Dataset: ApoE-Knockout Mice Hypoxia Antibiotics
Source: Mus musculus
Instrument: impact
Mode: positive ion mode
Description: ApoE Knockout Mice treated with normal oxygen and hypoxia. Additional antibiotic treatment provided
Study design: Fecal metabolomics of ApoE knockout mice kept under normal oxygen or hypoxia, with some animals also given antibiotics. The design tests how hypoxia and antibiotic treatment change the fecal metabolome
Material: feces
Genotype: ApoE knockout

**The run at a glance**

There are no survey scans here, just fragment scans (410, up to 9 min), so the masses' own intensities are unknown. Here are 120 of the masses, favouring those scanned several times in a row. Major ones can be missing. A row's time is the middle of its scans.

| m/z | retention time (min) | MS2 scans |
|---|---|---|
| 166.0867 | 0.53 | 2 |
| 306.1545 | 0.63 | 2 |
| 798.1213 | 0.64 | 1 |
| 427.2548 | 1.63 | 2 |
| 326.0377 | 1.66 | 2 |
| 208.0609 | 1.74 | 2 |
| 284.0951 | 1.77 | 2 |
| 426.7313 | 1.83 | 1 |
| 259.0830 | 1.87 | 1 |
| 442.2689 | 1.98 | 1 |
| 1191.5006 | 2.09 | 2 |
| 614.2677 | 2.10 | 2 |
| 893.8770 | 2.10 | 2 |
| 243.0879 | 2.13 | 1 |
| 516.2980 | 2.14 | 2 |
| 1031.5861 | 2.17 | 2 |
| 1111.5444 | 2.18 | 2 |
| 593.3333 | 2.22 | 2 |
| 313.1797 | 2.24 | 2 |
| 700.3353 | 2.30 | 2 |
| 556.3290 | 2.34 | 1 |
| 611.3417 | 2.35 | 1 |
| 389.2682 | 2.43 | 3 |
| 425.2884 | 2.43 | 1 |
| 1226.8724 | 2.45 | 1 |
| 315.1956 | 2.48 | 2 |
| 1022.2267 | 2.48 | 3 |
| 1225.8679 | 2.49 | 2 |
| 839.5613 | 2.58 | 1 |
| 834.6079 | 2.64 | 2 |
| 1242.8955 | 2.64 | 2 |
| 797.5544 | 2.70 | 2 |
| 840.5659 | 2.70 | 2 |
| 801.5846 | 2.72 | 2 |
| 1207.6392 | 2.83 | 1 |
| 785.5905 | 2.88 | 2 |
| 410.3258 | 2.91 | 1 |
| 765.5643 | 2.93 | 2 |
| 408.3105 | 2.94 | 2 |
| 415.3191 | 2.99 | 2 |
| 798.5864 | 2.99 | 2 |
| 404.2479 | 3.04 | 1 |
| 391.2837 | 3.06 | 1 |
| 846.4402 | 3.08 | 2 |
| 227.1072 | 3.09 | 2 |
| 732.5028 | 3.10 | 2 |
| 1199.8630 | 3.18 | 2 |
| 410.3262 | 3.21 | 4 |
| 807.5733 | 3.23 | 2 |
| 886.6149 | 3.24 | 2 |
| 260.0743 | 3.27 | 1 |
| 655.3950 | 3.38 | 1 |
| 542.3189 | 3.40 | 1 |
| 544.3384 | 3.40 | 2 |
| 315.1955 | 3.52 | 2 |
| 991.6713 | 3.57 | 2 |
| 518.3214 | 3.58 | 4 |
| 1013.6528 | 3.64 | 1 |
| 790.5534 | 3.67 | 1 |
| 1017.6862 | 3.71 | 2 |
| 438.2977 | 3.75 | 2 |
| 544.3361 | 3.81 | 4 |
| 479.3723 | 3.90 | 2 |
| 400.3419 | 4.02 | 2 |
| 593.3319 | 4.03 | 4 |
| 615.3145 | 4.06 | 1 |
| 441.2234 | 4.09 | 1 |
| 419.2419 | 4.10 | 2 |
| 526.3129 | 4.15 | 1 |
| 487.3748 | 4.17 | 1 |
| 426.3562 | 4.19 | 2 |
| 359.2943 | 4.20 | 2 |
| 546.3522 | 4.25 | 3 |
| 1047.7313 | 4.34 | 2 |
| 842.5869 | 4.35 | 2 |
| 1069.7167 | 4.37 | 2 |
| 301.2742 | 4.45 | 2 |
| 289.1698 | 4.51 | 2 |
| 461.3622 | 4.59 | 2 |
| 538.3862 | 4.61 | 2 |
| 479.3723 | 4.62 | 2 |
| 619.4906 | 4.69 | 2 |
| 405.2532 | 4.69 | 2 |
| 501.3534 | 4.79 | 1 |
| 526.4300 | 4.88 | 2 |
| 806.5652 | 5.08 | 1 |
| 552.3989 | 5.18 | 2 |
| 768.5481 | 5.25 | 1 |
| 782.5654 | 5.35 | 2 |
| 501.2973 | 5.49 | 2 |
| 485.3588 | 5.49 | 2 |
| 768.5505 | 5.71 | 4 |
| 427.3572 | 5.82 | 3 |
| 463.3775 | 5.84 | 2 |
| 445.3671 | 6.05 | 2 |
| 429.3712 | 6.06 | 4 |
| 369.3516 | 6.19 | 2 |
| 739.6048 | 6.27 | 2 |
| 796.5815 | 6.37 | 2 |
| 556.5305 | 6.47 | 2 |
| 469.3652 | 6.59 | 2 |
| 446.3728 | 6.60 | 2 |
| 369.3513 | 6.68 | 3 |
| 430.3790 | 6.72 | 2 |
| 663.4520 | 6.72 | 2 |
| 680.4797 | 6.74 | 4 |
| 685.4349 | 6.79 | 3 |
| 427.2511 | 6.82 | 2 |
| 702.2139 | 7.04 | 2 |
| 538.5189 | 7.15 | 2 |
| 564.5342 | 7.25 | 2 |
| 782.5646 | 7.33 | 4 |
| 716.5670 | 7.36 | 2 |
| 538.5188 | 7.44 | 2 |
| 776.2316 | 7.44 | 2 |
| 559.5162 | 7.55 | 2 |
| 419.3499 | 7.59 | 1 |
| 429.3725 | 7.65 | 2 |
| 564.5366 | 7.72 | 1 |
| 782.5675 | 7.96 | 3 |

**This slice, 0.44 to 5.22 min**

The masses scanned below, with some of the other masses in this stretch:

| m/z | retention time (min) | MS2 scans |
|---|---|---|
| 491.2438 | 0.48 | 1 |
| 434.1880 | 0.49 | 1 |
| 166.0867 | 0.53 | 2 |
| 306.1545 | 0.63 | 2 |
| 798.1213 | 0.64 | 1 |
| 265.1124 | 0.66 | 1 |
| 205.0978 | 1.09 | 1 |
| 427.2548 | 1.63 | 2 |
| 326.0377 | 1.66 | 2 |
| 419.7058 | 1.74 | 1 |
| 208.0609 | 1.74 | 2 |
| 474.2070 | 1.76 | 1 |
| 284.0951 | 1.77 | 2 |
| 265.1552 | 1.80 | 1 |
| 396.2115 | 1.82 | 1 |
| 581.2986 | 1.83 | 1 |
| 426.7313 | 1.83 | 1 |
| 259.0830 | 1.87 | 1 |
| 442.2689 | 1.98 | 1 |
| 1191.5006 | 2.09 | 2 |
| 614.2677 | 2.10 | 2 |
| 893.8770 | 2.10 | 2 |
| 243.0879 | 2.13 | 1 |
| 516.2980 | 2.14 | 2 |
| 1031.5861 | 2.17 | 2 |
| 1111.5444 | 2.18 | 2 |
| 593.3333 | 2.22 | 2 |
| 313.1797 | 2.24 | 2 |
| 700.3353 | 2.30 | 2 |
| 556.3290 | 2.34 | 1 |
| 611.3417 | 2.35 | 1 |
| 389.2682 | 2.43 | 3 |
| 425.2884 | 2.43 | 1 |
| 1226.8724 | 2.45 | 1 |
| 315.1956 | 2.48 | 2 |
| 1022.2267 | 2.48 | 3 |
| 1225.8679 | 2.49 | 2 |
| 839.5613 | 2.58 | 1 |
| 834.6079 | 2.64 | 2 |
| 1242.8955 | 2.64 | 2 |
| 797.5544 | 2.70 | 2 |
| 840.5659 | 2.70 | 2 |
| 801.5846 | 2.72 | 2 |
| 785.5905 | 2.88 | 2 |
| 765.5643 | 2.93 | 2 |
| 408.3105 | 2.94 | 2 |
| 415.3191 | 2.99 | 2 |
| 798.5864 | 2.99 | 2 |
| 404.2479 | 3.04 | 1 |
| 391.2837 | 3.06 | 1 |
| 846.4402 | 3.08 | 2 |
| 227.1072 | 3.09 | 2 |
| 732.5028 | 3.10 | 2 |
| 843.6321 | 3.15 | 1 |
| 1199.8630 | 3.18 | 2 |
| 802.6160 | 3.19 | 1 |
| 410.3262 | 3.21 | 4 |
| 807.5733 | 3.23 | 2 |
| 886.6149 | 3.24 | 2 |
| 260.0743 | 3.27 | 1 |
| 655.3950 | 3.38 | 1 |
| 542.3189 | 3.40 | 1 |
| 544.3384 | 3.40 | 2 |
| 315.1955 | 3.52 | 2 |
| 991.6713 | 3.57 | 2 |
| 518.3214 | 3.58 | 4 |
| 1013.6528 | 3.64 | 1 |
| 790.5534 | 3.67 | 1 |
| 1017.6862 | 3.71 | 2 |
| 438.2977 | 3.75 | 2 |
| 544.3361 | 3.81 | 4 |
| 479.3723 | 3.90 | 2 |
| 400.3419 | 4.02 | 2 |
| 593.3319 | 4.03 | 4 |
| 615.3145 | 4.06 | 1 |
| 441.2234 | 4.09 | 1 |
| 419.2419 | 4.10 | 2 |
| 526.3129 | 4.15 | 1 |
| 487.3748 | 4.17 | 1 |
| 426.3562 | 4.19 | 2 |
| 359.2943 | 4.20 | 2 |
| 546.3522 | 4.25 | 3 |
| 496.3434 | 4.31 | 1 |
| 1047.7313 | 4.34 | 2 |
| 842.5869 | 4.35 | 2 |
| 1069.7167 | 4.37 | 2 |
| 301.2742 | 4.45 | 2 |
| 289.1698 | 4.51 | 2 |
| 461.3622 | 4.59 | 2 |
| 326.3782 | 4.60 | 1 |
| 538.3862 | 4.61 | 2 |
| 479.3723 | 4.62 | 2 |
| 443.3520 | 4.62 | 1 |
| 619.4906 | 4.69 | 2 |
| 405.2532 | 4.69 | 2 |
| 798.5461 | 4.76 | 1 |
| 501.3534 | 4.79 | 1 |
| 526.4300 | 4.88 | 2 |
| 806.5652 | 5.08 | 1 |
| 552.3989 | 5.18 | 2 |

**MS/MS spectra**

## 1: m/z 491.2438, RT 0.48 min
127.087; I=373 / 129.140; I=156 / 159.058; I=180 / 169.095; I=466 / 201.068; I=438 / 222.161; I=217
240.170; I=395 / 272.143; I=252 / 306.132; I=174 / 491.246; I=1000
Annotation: No confident match or formula.

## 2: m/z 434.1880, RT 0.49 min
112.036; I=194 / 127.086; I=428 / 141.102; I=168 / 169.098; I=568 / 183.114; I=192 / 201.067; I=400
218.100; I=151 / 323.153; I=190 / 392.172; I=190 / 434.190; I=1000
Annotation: Likely formula C17H31N5O4S2 ([M+H]+, ion C17H32N5O4S2+). This scan alone may not settle the call. Estimated probability 0.80.
Peak assignments: 141.102: C7H13N2O+ | 169.098: C8H13N2O2+ | 183.114: C9H15N2O2+ | 201.067: C11H9N2O2+ | 218.100: C13H16NS+ | 323.153: C15H23N4O2S+ | 434.190: C17H32N5O4S2+ precursor

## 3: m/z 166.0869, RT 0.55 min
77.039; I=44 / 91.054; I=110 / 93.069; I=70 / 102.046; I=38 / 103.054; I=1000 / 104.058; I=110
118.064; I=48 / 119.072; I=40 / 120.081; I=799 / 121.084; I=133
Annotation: Tentatively Phenylalanine, NC(Cc1ccccc1)C(=O)O (C9H11NO2, [M+H]+). Estimated probability 0.68.
Ranked candidates for C9H11NO2 [M+H]+: Phenylalanine, NC(Cc1ccccc1)C(=O)O (0.68) | none of these (0.32)
Peak assignments: 77.039: C6H5+ (loss of C3H7NO2) | 91.054: C7H7+ (loss of C2H5NO2) | 93.069: C7H9+ (loss of C2H3NO2) | 103.054: C8H7+ (loss of CH5NO2) | 120.081: C8H10N+ (loss of CH2O2)

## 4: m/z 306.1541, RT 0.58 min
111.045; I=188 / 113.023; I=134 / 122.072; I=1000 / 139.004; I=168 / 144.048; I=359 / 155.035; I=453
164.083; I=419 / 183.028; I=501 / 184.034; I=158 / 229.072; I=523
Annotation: Ion formula probably C13H24NO7+. This scan alone may not settle the call.

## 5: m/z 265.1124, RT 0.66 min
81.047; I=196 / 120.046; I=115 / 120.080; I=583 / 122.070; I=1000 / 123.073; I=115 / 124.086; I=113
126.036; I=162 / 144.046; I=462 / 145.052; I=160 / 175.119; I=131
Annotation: Ion formula probably C12H17N4OS+. Estimated probability 0.89. Likely class: Diazines.
Peak assignments: 120.080: C8H10N+ (loss of C4H7N3OS) | 122.070: C6H8N3+ (loss of C6H9NOS) | 124.086: C6H10N3+ (loss of C6H7NOS)

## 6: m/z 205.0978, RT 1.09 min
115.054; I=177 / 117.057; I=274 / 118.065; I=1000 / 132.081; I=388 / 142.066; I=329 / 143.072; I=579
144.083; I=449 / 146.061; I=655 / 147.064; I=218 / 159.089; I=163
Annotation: Tentatively Tryptophan, NC(Cc1c[nH]c2ccccc12)C(=O)O (C11H12N2O2, [M+H]+). Estimated probability 0.69. Likely class: Indoles and derivatives.
Ranked candidates for C11H12N2O2 [M+H]+: Tryptophan, NC(Cc1c[nH]c2ccccc12)C(=O)O (0.69) | none of these (0.31)
Peak assignments: 115.054: C9H7+ (loss of C2H6N2O2) | 117.057: C8H7N+• | 118.065: C8H8N+ (loss of C3H5NO2) | 132.081: C9H10N+ (loss of C2H3NO2) | 142.066: C10H8N+ (loss of CH5NO2) | 146.061: C9H8NO+ (loss of C2H5NO)

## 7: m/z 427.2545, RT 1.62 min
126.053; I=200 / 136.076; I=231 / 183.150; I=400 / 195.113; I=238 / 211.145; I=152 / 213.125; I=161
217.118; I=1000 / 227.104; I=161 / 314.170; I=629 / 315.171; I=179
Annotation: Ion formula probably C20H35N4O6+. Estimated probability 0.57.
Ranked candidates for C20H34N4O6 [M+H]+: CCC(C)C(N)C(=O)N1CCCC1C(=O)N1CCCC1C(=O)NC(C(=O)O)C(C)O (in silico) (0.06) | CC(C)CC(N)C(=O)N1CCCC1C(=O)N1CCCC1C(=O)NC(C(=O)O)C(C)O (in silico) (0.04) | none of these (0.90)
Peak assignments: 126.053: C4H6N4O+• | 136.076: C8H10NO+ | 183.150: C10H19N2O+ | 195.113: C10H15N2O2+ | 211.145: C11H19N2O2+ | 213.125: C10H17N2O3+ | 217.118: C9H17N2O4+ | 227.104: C10H15N2O4+ | 314.170: C14H24N3O5+ (loss of C6H11NO)

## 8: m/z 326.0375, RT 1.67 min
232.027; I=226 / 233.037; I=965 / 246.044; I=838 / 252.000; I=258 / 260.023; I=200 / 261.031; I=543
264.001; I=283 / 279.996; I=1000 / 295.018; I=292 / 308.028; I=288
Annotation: [M+H]+ of C11H11N5O3S2, probably Urothion, CSc1c(C(O)CO)sc2nc3nc(N)[nH]c(=O)c3nc12. Estimated probability 0.77.
Ranked candidates for C11H11N5O3S2 [M+H]+: Urothion, CSc1c(C(O)CO)sc2nc3nc(N)[nH]c(=O)c3nc12 (0.77) | none of these (0.23)
Peak assignments: 232.027: C9H6N5OS+ (loss of C2H6O2S) | 246.044: C10H8N5OS+ (loss of CH4O2S) | 252.000: C8H6N5OS2+ (loss of C3H6O2) | 260.023: C10H6N5O2S+ | 261.031: C10H7N5O2S+• | 264.001: C9H6N5OS2+ (*c1sc2nc3nc(N)[nH]c(=O)c3nc2c1SC) | 279.996: C9H6N5O2S2+ (loss of C2H6O) | 295.018: C10H9N5O2S2+• | 308.028: C11H10N5O2S2+ (loss of H2O)

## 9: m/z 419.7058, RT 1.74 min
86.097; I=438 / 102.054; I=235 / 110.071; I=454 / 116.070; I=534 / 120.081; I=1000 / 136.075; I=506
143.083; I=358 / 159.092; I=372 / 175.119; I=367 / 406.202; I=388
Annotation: Fragments with one fitting formula: 120.081 C8H10N+, 116.070 C5H10NO2+, 86.097 C5H12N+. Often a marker: 120.081 (phenylalanine immonium), 86.097 (leucine or isoleucine immonium); isomers are possible.

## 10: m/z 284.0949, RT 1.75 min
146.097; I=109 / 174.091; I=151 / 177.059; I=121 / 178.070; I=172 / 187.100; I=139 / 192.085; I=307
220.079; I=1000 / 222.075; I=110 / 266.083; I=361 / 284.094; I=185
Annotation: Likely formula C13H17NO4S ([M+H]+, ion C13H18NO4S+). Estimated probability 0.87.
Peak assignments: 146.097: C10H12N+ (loss of C3H6O4S) | 174.091: C11H12NO+ (loss of C2H6O3S) | 177.059: C7H13O3S+ (loss of C6H5NO) | 187.100: C12H13NO+• | 192.085: C11H14NS+ (loss of C2H4O4) | 220.079: C12H14NOS+ (loss of CH2O2 + H2O) | 222.075: C11H12NO4+ (loss of C2H6S) | 284.094: C13H18NO4S+ precursor

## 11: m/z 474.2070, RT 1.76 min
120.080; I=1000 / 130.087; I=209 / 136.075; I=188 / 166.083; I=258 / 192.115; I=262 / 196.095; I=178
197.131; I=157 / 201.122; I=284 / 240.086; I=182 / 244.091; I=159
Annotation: Fragments with one fitting formula: 130.087 C6H12NO2+, 120.080 C8H10N+. Often a marker: 120.080 (phenylalanine immonium); isomers are possible.

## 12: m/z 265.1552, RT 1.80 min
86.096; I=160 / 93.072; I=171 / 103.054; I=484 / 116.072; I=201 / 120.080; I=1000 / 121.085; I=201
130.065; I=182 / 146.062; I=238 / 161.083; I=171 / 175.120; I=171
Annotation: Likely formula C14H20N2O3 ([M+H]+, ion C14H21N2O3+). Estimated probability 0.79.
Peak assignments: 86.096: C5H12N+ (loss of C9H9NO3) | 103.054: C8H7+ (loss of C6H14N2O3) | 116.072: C5H10NO2+ (loss of C9H11NO) | 120.080: C8H10N+ (loss of C6H11NO3) | 130.065: C9H8N+ (loss of C5H13NO3) | 161.083: C10H11NO+•

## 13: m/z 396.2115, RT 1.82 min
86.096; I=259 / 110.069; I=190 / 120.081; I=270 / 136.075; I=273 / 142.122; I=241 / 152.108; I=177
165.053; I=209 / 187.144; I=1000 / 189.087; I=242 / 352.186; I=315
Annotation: Ion formula probably C19H30N3O6+. This scan alone may not settle the call. Estimated probability 0.76.
Ranked candidates for C19H29N3O6 [M+H]+: Thr-Ile-Tyr, CCC(C)C(NC(=O)C(N)C(C)O)C(=O)NC(Cc1ccc(O)cc1)C(=O)O (0.11) | Leu-Thr-Tyr, CC(C)CC(N)C(=O)NC(C(=O)NC(Cc1ccc(O)cc1)C(=O)O)C(C)O (0.03) | none of these (0.86)
Peak assignments: 86.096: C5H12N+ | 120.081: C8H10N+ | 136.075: C8H10NO+ | 142.122: C8H16NO+ | 152.108: C9H14NO+ | 165.053: C7H7N3O2+• | 187.144: C9H19N2O2+ | 189.087: C7H13N2O4+ | 352.186: C17H26N3O5+ (loss of C2H4O)

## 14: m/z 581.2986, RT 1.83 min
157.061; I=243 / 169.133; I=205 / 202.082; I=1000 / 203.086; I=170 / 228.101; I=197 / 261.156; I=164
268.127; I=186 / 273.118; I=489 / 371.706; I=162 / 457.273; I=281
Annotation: Not annotated.

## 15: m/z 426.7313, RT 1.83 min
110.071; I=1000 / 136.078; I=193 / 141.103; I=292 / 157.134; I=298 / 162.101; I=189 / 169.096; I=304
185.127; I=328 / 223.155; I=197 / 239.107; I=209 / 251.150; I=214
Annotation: Fragments with one fitting formula: 141.103 C7H13N2O+.

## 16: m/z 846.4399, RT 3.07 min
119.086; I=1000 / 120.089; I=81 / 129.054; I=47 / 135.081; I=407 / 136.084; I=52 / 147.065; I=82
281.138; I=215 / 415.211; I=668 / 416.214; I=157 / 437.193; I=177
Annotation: Ion formula probably C48H64NO12+. Another ion of the same compound would help confirm this. Estimated probability 0.68.
Peak assignments: 119.086: C9H11+ | 129.054: C6H9O3+ | 135.081: C9H11O+ | 147.065: C6H11O4+ | 281.138: C15H21O5+ | 415.211: C24H31O6+

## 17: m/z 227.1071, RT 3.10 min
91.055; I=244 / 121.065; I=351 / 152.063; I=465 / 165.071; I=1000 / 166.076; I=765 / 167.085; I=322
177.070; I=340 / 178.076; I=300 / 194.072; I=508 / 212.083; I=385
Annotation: Tentatively Pinosylvin methyl ether, COc1cc(O)cc(C=Cc2ccccc2)c1 (C15H14O2, [M+H]+). Estimated probability 0.62. Likely class: Stilbenes.
Ranked candidates for C15H14O2 [M+H]+: Pinosylvin methyl ether, COc1cc(O)cc(C=Cc2ccccc2)c1 (0.62) | 5-methoxy-2-[(E)-2-phenylethenyl]phenol, COc1ccc(C=Cc2ccccc2)c(O)c1 (0.06) | none of these (0.32)
Peak assignments: 91.055: C7H7+ (loss of C8H8O2) | 121.065: C8H9O+ (loss of C7H6O) | 152.063: C12H8+• | 165.071: C13H9+ (loss of C2H6O2) | 167.085: C13H11+ (loss of C2H4O2) | 177.070: C14H9+ | 194.072: C14H10O+• | 212.083: C14H12O2+•

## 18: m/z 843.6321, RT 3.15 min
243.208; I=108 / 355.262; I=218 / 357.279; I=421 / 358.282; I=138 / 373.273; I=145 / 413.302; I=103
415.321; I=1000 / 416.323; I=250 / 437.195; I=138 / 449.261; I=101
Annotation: Ion formula probably C51H87O9+. Estimated probability 0.52.
Peak assignments: 355.262: C24H35O2+ | 357.279: C24H37O2+ | 373.273: C24H37O3+ | 415.321: C27H43O3+ | 437.195: C26H29O6+

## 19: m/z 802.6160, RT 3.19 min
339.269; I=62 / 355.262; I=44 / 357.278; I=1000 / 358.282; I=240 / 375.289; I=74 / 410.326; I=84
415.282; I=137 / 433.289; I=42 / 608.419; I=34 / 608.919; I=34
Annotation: Likely ChenoDeoxyCholic acid, CC(CCC(=O)O)C1CCC2C3C(O)CC4CC(O)CCC4(C)C3CCC12C or a close isomer (C24H40O4, [2M+NH4]+). Estimated probability 0.76. Likely class: Steroids and steroid derivatives. Another ion of the same compound would help confirm this.
Peak assignments: 339.269: C24H35O+ | 355.262: C24H35O2+ | 357.278: C24H37O2+ | 375.289: C24H39O3+ | 410.326: C24H44NO4+ | 415.282: C26H39O4+ | 433.289: C33H37+

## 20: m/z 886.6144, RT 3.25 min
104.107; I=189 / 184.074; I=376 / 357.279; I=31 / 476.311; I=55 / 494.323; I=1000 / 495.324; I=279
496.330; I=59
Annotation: Ion formula probably C48H89NO11P+. This scan alone may not settle the call. Estimated probability 0.75.
Peak assignments: 104.107: C5H14NO+ | 184.074: C5H15NO4P+ | 494.323: C24H49NO7P+

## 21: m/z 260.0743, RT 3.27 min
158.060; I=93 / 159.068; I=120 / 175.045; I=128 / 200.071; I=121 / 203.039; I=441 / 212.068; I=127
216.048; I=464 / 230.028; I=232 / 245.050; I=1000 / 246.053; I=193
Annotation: Likely formula C14H13NO2S ([M+H]+, ion C14H14NO2S+). Estimated probability 0.86.
Peak assignments: 158.060: C10H8NO+ (loss of C4H6OS) | 159.068: C10H9NO+• | 175.045: C10H9NS+• | 200.071: C12H10NO2+ (loss of C2H4S) | 203.039: C11H9NOS+• | 216.048: C12H10NOS+ (loss of C2H4O) | 230.028: C12H8NO2S+ (loss of C2H6) | 245.050: C13H11NO2S+•

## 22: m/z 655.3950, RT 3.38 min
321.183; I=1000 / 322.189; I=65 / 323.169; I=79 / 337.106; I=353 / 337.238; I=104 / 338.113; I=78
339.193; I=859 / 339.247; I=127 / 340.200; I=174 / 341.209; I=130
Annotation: Ion formula probably C40H56NaO6+. Estimated probability 0.60.
Peak assignments: 337.238: C20H33O4+ | 339.193: C20H28NaO3+ | 340.200: C20H29NaO3+• | 341.209: C20H30NaO3+

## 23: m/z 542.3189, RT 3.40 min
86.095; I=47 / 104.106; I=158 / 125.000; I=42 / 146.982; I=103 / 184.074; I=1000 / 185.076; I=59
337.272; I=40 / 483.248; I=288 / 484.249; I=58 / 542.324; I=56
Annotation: Ion formula probably C26H50NNaO7P+. Estimated probability 0.87. Likely class: Glycerophospholipids.
Peak assignments: 146.982: C2H5NaO4P+ | 483.248: C23H41NaO7P+ (loss of C3H9N) | 542.324: C26H50NNaO7P+ precursor

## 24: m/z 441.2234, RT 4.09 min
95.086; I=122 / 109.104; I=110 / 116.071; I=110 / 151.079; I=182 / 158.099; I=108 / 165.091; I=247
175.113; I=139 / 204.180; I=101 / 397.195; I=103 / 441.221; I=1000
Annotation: Fragments with one fitting formula: 116.071 C5H10NO2+, 95.086 C7H11+. Tentative formulas, best first: C22H37N2O3S2+ 0.12.

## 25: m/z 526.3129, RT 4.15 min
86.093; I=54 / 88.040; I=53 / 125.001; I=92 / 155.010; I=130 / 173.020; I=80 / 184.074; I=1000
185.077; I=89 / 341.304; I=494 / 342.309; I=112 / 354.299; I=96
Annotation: A weak lead: LPS 18:0, C24H48NO9P, [M+H]+. Estimated probability 0.56.
Peak assignments: 88.040: C3H6NO2+ | 125.001: C2H6O4P+ | 155.010: C3H8O5P+ | 184.074: C5H15NO4P+ | 341.304: C21H41O3+ (loss of C3H8NO6P) | 354.299: C21H40NO3+ (loss of C3H9O6P)

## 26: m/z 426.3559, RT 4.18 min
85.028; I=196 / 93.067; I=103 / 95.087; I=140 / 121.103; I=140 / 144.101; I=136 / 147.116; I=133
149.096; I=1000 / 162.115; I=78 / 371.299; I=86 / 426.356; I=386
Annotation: Ion formula probably C25H48NO4+. Estimated probability 0.54.
Peak assignments: 85.028: C4H5O2+ | 95.087: C7H11+ | 144.101: C7H14NO2+ | 149.096: C10H13O+ | 426.356: C25H48NO4+ precursor

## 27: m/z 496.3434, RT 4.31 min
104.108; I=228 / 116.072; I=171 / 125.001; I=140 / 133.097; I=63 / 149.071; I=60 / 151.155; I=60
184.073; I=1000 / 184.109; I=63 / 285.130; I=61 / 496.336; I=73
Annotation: Fragments with one fitting formula: 116.072 C5H10NO2+, 104.108 C5H14NO+. Often a marker: 104.108 (choline); isomers are possible.

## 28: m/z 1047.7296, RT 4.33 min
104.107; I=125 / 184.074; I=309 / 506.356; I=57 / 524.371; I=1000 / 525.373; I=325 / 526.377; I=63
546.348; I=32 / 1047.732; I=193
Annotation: Ion formula C52H109N2O14P2+; adduct and structure open. Some main peaks are unassigned, so the spectrum may be mixed.

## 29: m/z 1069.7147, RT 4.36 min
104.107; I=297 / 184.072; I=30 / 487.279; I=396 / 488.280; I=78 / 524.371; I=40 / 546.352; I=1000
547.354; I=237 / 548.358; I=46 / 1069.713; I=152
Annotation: Ion formula C52H108N2NaO14P2+; adduct and structure open. Some main peaks are unassigned, so the spectrum may be mixed.

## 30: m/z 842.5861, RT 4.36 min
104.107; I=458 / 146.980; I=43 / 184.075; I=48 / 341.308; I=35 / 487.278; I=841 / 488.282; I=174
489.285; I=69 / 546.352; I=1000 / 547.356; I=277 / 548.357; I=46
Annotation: Ion formula probably C46H85NO10P+. This scan alone may not settle the call. Estimated probability 0.76.
Peak assignments: 104.107: C5H14NO+ | 184.075: C12H10NO+

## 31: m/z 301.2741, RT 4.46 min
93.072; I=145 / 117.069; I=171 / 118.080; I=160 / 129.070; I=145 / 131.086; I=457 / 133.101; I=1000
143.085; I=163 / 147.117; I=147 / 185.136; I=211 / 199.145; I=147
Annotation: Ion formula probably C18H37O3+. This scan alone may not settle the call.

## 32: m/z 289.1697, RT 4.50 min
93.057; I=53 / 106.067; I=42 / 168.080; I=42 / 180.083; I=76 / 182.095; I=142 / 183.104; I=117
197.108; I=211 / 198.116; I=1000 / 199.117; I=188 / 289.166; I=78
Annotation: Tentatively DTPD, Cc1ccccc1Nc1ccc(Nc2ccccc2C)cc1 (C20H20N2, [M+H]+). Estimated probability 0.68. Likely class: Benzene and substituted derivatives.
Ranked candidates for C20H20N2 [M+H]+: DTPD, Cc1ccccc1Nc1ccc(Nc2ccccc2C)cc1 (0.68) | 1-N,4-N-bis(4-methylphenyl)benzene-1,4-diamine, Cc1ccc(Nc2ccc(Nc3ccc(C)cc3)cc2)cc1 (0.08) | 1-N,4-N-bis(3-methylphenyl)benzene-1,4-diamine, Cc1cccc(Nc2ccc(Nc3cccc(C)c3)cc2)c1 (0.03) | none of these (0.21)
Peak assignments: 168.080: C12H10N+ (loss of C8H11N) | 183.104: C13H13N+• | 197.108: C13H13N2+ (loss of C7H8) | 198.116: C13H14N2+•

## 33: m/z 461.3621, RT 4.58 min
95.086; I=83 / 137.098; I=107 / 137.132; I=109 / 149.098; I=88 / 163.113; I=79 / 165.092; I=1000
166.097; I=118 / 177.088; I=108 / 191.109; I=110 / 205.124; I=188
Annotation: Likely formula C29H48O4 ([M+H]+, ion C29H49O4+). Estimated probability 0.75. Likely class: Prenol lipids.
Ranked candidates: 13'-carboxy-alpha-tocopherol, Cc1c(C)c2c(c(C)c1O)CCC(C)(CCCC(C)CCCC(C)CCCC(C)C(=O)O)O2 as [M+H]+ (0.40) | Cc1c(C)c2c(c(C)c1O)CCC(C)(CCCC(C)CCCC(C)(O)CCC(O)C(C)(C)O)O2 as [M+H-H2O]+ (0.07) | none of these (0.53)
Peak assignments: 95.086: C7H11+ | 137.132: C10H17+ | 163.113: C11H15O+ | 165.092: C10H13O2+ | 205.124: C13H17O2+

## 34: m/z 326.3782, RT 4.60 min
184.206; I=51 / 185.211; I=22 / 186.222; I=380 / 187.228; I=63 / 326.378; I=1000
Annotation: Tentatively Didecyl-dimethylammonium, CCCCCCCCCC[N+](C)(C)CCCCCCCCCC or a related isomer (C22H48N, [M]+). Estimated probability 0.54. Likely class: Organonitrogen compounds. This scan alone may not settle the call.
Peak assignments: 184.206: C12H26N+ (loss of C10H22) | 186.222: C12H28N+ (loss of C10H20) | 326.378: C22H48N+ precursor

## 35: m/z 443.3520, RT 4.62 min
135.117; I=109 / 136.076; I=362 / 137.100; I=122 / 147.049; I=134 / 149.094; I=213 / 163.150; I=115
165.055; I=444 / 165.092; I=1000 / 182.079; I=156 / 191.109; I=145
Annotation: Ion formula probably C29H47O3+. Estimated probability 0.88.
Peak assignments: 135.117: C10H15+ | 165.055: C9H9O3+ | 165.092: C10H13O2+

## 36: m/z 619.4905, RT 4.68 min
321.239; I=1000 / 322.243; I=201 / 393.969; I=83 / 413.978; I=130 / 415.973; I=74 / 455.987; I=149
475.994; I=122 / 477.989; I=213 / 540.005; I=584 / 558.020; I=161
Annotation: Ion formula C36H68NaO6+; adduct and structure open. Some main peaks are unassigned, so the spectrum may be mixed.

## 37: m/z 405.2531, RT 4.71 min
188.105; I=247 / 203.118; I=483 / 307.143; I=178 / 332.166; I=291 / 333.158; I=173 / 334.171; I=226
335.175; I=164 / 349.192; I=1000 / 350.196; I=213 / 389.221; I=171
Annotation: Ion formula probably C26H33N2O2+. Estimated probability 0.54.
Peak assignments: 203.118: C12H15N2O+ | 307.143: C19H19N2O2+ (loss of C7H14) | 332.166: C22H22NO2+ (loss of C4H11N) | 333.158: C21H21N2O2+ (loss of C5H12) | 335.175: C21H23N2O2+ (loss of C5H10) | 349.192: C22H25N2O2+ (loss of C4H8) | 389.221: C25H29N2O2+ (loss of CH4)

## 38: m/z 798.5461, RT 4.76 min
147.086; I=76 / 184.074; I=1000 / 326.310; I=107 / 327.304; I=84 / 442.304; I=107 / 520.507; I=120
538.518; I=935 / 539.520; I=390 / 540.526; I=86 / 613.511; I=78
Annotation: A weak lead: PI-Cer 34:0;O3, C40H80NO12P, [M+H]+. This scan alone may not settle the call. Estimated probability 0.60.
Peak assignments: 184.074: C5H15NO4P+ | 327.304: C24H39+ | 442.304: C20H44NO9+ | 520.507: C34H66NO2+ | 538.518: C34H68NO3+

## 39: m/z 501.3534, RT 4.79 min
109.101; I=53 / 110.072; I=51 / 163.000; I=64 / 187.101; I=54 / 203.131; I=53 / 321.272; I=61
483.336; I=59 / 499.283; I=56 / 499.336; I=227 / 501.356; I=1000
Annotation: Ion formula probably C29H50NaO5+. Another ion of the same compound would help confirm this.

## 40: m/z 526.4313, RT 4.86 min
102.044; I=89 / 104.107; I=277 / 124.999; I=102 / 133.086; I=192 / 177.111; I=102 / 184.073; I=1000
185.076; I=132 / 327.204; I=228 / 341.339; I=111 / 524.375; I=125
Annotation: Fragments with one fitting formula: 104.107 C5H14NO+. Often a marker: 104.107 (choline); isomers are possible.

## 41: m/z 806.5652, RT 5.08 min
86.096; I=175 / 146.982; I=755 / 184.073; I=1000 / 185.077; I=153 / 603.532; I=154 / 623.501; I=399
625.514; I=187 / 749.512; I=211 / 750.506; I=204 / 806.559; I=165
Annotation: Likely formula C46H80NO8P ([M+H]+, ion C46H81NO8P+). Estimated probability 0.88. Likely class: Glycerophospholipids.
Peak assignments: 86.096: C5H12N+ | 184.073: C5H15NO4P+ | 603.532: C39H71O4+ | 749.512: C43H74O8P+ (loss of C3H7N) | 750.506: C42H73NO8P+ (loss of C4H8)

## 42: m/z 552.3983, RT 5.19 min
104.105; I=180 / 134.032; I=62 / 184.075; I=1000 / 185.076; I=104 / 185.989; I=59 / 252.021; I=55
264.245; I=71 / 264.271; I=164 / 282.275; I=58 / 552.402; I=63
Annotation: A weak lead: LPC 20:0, C28H58NO7P, [M+H]+. Estimated probability 0.59.
Peak assignments: 184.075: C12H10NO+ | 552.402: C28H59NO7P+ precursor

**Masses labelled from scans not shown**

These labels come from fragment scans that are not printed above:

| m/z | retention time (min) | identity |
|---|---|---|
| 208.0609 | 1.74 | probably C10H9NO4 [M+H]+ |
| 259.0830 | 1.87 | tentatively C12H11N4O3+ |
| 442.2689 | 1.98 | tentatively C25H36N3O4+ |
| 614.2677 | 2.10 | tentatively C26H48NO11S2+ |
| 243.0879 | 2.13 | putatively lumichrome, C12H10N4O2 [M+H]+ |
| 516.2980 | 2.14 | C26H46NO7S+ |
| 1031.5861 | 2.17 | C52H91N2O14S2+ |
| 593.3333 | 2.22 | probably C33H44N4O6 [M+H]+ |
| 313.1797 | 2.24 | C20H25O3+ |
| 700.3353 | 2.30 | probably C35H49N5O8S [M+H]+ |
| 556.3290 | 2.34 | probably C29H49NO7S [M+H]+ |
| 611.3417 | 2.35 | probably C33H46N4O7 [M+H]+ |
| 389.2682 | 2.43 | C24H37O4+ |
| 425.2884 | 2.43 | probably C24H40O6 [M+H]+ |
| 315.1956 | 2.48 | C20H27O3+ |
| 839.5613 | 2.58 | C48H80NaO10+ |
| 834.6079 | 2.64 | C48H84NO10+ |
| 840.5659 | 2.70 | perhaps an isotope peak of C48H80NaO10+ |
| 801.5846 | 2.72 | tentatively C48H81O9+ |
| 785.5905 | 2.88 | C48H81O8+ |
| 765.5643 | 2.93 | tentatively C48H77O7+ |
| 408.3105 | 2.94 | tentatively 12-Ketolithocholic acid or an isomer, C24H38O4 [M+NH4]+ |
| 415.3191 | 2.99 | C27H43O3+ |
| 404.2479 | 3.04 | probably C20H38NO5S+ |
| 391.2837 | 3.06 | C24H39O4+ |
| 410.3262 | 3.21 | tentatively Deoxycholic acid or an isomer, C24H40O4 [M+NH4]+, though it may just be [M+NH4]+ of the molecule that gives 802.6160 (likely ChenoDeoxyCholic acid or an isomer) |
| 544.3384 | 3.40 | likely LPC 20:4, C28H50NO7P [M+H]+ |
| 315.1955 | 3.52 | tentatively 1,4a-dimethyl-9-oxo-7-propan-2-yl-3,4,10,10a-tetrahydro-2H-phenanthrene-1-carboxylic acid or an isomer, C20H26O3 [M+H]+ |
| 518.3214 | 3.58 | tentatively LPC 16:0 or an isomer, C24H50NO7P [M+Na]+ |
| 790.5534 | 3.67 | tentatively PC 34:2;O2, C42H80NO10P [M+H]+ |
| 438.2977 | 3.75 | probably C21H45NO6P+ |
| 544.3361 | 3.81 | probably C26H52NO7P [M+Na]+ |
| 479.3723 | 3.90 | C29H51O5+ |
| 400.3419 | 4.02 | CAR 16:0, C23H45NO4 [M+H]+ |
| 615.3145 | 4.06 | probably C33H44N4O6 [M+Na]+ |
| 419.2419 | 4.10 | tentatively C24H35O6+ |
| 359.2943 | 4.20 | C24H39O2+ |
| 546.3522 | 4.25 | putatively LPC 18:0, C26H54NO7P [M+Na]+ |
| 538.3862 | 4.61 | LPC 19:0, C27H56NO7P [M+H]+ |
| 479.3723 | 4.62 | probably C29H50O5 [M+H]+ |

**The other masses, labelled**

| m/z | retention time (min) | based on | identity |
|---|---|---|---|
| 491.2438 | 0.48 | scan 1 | unassigned |
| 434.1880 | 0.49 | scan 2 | probably C17H31N5O4S2 [M+H]+ |
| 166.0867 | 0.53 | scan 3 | tentatively Phenylalanine, C9H11NO2 [M+H]+ |
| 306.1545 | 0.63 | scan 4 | tentatively C13H24NO7+ |
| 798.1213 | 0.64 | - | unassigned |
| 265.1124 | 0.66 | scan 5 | tentatively C12H17N4OS+ |
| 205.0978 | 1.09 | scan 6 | tentatively Tryptophan, C11H12N2O2 [M+H]+ |
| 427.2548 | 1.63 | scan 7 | tentatively C20H35N4O6+ |
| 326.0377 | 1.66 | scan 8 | likely Urothion, C11H11N5O3S2 [M+H]+ |
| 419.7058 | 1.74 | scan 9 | unassigned |
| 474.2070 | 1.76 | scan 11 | unassigned |
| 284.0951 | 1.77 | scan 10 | probably C13H17NO4S [M+H]+ |
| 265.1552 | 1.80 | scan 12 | probably C14H20N2O3 [M+H]+ |
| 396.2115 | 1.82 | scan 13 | tentatively C19H30N3O6+ |
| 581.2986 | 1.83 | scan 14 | unassigned |
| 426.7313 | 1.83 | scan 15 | unassigned |
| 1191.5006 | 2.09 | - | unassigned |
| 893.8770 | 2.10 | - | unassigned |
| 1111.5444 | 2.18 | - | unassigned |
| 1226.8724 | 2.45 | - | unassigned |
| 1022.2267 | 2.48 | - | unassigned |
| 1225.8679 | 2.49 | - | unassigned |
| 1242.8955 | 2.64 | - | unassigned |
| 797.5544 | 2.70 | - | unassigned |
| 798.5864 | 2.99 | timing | probably [2M+NH4]+ of the molecule that gives 408.3105 (tentatively 12-Ketolithocholic acid or an isomer) |
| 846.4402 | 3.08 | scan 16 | tentatively C48H64NO12+ |
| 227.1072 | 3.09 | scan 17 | tentatively Pinosylvin methyl ether, C15H14O2 [M+H]+ |
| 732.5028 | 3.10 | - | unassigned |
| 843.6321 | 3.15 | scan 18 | tentatively C51H87O9+ |
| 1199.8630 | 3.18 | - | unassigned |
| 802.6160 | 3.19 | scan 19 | likely ChenoDeoxyCholic acid or an isomer, C24H40O4 [2M+NH4]+ |
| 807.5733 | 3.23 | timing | probably [2M+Na]+ of the molecule that gives 802.6160 (likely ChenoDeoxyCholic acid or an isomer) |
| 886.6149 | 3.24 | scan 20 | tentatively C48H89NO11P+ |
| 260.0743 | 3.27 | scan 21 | probably C14H13NO2S [M+H]+ |
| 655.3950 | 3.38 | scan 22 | tentatively C40H56NaO6+ |
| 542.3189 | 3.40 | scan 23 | tentatively C26H50NNaO7P+ |
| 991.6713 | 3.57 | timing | probably [2M+H]+ of the molecule that gives 518.3214 (tentatively LPC 16:0 or an isomer) |
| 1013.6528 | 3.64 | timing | probably [2M+Na]+ of the molecule that gives 518.3214 (tentatively LPC 16:0 or an isomer) |
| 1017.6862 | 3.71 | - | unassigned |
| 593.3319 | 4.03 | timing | probably [M+H]+ of the molecule that gives 615.3145 (C33H44N4O6) |
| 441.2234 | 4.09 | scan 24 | unassigned |
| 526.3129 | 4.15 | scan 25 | tentatively LPS 18:0, C24H48NO9P [M+H]+ |
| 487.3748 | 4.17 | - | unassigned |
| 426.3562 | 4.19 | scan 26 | tentatively C25H48NO4+ |
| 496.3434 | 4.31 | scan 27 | unassigned |
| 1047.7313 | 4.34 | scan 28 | probably C52H109N2O14P2+ (the spectrum may be mixed) |
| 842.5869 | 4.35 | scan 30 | tentatively C46H85NO10P+ |
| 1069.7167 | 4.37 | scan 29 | probably C52H108N2NaO14P2+ (the spectrum may be mixed) |
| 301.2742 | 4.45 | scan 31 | tentatively C18H37O3+ |
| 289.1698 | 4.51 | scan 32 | tentatively DTPD, C20H20N2 [M+H]+, usually a lab contaminant |
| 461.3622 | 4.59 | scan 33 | probably C29H48O4 [M+H]+ |
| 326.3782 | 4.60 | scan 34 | tentatively Didecyl-dimethylammonium or an isomer, C22H48N [M]+, usually a lab contaminant |
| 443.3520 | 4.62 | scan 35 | tentatively C29H47O3+ |
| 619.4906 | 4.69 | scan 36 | probably C36H68NaO6+ (the spectrum may be mixed) |
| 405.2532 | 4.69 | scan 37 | tentatively C26H33N2O2+ |
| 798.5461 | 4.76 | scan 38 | tentatively PI-Cer 34:0;O3, C40H80NO12P [M+H]+ |
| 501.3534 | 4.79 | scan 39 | tentatively C29H50NaO5+ |
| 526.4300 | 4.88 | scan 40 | unassigned |
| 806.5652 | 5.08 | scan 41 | probably C46H80NO8P [M+H]+ |
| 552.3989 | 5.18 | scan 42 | tentatively LPC 20:0, C28H58NO7P [M+H]+ |

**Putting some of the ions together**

- At 2.94 min, 2 masses probably come from one molecule, tentatively 12-Ketolithocholic acid or an isomer (C24H38O4): 408.3105 [M+NH4]+ and 798.5864 [2M+NH4]+.
- At 3.19 min, 2 masses probably come from one molecule, likely ChenoDeoxyCholic acid or an isomer (C24H40O4): 802.6160 [2M+NH4]+ and 807.5733 [2M+Na]+.
- At 3.58 min, 3 masses probably come from one molecule, tentatively LPC 16:0 or an isomer (C24H50NO7P): 518.3214 [M+Na]+, 991.6713 [2M+H]+ and 1013.6528 [2M+Na]+.
- At 4.06 min, 2 masses probably come from one molecule, C33H44N4O6: 615.3145 [M+Na]+ and 593.3319 [M+H]+.